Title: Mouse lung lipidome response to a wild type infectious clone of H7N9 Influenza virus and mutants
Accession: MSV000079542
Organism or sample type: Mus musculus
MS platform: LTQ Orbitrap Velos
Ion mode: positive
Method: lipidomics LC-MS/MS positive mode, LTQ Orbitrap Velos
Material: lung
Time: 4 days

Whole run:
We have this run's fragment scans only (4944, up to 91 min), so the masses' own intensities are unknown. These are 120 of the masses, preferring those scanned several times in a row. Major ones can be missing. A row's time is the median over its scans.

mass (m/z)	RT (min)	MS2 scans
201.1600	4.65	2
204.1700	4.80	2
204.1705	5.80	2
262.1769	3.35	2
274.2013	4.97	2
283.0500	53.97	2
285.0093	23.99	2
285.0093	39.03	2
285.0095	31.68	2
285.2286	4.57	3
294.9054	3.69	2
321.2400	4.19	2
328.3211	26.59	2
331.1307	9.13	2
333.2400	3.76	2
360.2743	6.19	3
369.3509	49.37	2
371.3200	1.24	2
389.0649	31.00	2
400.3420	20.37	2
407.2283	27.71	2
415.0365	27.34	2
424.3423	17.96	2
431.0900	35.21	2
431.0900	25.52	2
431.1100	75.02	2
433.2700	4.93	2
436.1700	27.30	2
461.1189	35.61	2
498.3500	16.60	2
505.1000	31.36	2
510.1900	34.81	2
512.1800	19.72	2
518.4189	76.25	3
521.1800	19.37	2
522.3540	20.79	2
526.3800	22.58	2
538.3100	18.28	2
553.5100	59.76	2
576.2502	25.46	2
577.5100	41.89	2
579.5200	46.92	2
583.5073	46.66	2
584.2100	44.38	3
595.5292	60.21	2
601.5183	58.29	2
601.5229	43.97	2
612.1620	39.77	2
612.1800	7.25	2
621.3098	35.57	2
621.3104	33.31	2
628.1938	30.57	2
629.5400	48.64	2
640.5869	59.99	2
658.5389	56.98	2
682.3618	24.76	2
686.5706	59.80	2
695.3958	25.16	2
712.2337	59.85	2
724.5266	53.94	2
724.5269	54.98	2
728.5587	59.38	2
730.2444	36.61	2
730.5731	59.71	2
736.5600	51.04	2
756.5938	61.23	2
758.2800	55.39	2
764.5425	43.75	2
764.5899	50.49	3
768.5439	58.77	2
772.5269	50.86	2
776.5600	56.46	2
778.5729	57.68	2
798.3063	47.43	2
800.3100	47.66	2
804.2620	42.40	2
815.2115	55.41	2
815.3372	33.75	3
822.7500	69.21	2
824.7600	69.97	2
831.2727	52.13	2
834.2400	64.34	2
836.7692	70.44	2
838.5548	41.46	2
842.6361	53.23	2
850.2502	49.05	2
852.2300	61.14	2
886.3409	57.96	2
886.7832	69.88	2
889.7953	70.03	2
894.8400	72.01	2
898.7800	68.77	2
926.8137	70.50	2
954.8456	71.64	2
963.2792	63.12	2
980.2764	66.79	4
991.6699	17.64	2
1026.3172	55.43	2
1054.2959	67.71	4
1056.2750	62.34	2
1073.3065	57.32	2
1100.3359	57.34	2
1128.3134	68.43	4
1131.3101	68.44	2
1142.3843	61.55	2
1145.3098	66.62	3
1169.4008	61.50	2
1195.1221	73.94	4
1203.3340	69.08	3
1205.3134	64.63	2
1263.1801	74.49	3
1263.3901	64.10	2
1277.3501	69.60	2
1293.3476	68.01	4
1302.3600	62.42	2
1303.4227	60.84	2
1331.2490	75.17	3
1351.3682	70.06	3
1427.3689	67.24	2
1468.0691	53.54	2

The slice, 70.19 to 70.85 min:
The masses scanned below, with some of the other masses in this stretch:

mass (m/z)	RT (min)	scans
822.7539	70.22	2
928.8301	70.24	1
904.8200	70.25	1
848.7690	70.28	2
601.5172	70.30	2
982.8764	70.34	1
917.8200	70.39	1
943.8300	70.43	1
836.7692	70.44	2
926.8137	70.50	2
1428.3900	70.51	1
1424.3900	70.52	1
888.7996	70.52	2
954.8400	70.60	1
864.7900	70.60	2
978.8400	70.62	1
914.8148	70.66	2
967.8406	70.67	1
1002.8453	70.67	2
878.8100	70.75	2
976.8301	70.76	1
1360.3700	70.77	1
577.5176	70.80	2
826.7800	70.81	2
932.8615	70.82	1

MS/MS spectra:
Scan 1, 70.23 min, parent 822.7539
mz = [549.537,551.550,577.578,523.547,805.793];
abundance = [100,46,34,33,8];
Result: Ion formula probably C51H100NO6+.

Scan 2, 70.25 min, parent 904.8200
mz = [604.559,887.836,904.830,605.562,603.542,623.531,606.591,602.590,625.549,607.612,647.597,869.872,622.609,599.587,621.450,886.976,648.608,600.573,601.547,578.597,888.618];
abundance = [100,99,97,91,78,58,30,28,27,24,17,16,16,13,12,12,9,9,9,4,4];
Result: Ion formula probably C57H108NO6+. What was isolated is the M+2 isotope of that ion.

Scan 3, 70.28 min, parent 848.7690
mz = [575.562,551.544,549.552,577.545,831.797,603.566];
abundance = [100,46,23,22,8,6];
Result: Ion formula probably C53H102NO6+. This scan alone may not settle the call. Estimated probability 0.79.

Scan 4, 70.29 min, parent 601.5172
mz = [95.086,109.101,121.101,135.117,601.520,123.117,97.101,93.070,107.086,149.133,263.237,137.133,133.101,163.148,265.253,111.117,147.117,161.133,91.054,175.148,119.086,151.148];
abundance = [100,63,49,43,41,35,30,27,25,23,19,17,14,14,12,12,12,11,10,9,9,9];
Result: Likely formula C39H70O5 ([M+H-H2O]+, ion C39H69O4+). Estimated probability 0.85.

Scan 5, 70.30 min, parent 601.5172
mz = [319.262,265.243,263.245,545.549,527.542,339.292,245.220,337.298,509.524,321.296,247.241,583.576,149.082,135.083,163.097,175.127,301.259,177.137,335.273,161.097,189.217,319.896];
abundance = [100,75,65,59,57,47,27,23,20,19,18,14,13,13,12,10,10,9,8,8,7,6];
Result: Ion formula probably C39H69O4+. Some main peaks are unassigned, so the spectrum may be mixed.

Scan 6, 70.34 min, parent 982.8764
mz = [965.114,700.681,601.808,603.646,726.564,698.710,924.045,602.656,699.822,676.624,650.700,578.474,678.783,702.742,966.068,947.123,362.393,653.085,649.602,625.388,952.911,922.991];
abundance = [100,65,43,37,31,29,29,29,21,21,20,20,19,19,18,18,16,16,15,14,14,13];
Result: Ion formula probably C63H116NO6+.

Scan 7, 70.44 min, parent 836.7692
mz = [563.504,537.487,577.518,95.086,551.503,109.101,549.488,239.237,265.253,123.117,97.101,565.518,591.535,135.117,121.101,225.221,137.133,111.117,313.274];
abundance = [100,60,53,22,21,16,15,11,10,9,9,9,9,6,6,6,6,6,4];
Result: [M+NH4]+ of TG 49:1, C52H98O6 (rule-based lipid annotation).

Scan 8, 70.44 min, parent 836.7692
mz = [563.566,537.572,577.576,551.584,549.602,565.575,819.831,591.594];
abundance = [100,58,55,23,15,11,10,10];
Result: The ion is C52H102NO6+. This scan alone may not settle the call.

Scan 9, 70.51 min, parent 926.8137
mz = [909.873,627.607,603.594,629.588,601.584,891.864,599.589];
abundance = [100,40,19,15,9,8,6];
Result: Ion formula probably C59H108NO6+. Some main peaks are unassigned, so the spectrum may be mixed.

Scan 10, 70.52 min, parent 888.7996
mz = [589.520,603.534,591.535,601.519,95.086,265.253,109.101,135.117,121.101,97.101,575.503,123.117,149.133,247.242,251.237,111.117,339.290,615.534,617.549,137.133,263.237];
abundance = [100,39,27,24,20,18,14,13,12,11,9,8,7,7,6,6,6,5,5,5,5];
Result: Lipid: TG 53:3 (C56H102O6, [M+NH4]+).

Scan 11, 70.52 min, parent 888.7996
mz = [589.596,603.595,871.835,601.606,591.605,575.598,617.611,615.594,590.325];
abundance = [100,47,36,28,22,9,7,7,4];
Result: Ion formula probably C56H106NO6+.

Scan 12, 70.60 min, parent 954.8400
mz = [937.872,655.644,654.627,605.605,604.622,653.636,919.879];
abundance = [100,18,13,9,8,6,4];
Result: Ion formula probably C61H110NO6+. What was isolated is the M+2 isotope of that ion.

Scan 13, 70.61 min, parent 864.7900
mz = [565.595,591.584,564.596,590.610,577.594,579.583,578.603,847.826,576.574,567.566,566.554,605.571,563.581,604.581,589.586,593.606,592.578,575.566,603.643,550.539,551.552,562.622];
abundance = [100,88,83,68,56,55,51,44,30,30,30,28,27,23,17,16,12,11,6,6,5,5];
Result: Ion formula probably C54H104NO6+. What was isolated is the M+2 isotope of that ion.

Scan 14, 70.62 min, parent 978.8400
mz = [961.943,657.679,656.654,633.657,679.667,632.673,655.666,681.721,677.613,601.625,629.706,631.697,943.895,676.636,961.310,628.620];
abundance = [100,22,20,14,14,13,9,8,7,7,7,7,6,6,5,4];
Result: Ion formula probably C63H110NO6+. What was isolated is the M+2 isotope of that ion.

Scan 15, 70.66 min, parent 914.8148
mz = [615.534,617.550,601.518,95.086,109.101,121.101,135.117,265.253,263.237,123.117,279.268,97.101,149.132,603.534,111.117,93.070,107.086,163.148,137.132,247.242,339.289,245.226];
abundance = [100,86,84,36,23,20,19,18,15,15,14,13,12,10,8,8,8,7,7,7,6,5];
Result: triacylglycerol; TG 55:4; C58H104O6; [M+NH4]+.

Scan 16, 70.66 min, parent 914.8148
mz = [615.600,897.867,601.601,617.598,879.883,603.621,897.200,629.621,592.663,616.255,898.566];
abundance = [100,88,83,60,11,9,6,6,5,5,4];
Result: Ion formula probably C58H108NO6+.

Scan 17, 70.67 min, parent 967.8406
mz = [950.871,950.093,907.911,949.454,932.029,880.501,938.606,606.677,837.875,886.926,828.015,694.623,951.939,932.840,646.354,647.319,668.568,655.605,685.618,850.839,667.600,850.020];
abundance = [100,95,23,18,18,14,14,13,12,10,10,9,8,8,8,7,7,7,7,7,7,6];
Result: Ion formula probably C61H111N2O6+. This ion alone may not settle the call.

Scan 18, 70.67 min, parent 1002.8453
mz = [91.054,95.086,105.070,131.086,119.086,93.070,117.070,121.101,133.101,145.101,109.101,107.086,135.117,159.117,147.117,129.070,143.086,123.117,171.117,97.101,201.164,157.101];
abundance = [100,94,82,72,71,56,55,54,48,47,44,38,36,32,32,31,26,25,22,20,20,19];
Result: Likely formula C65H108O6 ([M+NH4]+, ion C65H112NO6+). Estimated probability 0.97. Class: Glycerolipids.

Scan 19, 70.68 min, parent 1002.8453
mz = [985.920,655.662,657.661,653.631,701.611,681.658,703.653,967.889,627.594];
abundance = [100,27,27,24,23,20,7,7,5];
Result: Ion formula probably C65H112NO6+.

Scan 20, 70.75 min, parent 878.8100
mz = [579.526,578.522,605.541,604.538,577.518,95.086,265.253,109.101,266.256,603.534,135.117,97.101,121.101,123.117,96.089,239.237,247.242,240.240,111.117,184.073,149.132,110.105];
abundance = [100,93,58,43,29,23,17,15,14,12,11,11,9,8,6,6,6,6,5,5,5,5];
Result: Ion formula probably C55H106NO6+. What was isolated is the M+2 isotope of that ion.

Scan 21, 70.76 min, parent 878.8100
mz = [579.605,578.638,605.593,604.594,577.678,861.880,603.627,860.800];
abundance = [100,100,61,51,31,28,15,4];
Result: Ion formula probably C55H106NO6+.

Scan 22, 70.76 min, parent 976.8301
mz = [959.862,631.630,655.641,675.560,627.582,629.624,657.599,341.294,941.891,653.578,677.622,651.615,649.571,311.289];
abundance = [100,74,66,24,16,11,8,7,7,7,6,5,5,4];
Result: Ion formula probably C63H110NO6+.

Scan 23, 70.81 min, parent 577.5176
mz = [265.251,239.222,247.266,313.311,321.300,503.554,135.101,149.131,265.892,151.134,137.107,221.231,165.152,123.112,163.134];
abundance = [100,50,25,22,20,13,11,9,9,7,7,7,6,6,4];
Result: Ion formula probably C37H69O4+. Estimated probability 0.84.

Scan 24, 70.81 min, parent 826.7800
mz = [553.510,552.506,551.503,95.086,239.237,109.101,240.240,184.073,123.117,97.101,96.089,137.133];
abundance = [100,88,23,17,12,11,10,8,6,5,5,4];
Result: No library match. No formula scored well. Fragments with one fitting formula: 123.117 C9H15+, 109.101 C8H13+, 97.101 C7H13+, 95.086 C7H11+.

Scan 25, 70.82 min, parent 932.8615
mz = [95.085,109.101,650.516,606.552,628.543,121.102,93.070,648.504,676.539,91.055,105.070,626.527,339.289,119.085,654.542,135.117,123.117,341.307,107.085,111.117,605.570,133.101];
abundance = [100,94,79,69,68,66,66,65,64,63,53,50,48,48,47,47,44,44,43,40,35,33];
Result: The ion is C59H114NO6+. Estimated probability 0.91. Class: Glycerolipids.

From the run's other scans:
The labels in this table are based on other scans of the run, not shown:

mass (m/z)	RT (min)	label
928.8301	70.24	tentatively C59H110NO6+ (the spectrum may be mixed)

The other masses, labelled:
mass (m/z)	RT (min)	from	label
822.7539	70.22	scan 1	tentatively C51H100NO6+
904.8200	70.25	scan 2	perhaps an isotope peak of C57H108NO6+
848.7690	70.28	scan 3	tentatively C53H102NO6+
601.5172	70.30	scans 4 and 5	probably C39H70O5 [M+H-H2O]+
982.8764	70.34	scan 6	tentatively C63H116NO6+
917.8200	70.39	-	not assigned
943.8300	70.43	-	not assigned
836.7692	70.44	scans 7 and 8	TG 49:1, C52H98O6 [M+NH4]+
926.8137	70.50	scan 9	tentatively C59H108NO6+ (the spectrum may be mixed)
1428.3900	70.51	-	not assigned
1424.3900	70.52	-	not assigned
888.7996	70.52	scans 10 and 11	TG 53:3, C56H102O6 [M+NH4]+
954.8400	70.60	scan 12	perhaps an isotope peak of C61H110NO6+
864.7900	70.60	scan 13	perhaps an isotope peak of C54H104NO6+
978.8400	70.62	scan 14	perhaps an isotope peak of C63H110NO6+
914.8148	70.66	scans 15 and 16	TG 55:4, C58H104O6 [M+NH4]+
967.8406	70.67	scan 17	tentatively C61H111N2O6+
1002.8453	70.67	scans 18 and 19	probably C65H108O6 [M+NH4]+
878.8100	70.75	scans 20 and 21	perhaps an isotope peak of C55H106NO6+
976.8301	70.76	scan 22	tentatively C63H110NO6+
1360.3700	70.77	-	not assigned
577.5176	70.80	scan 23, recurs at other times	tentatively C37H69O4+ (perhaps background, or a peak's tail)
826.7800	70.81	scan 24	not assigned
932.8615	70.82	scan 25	C59H114NO6+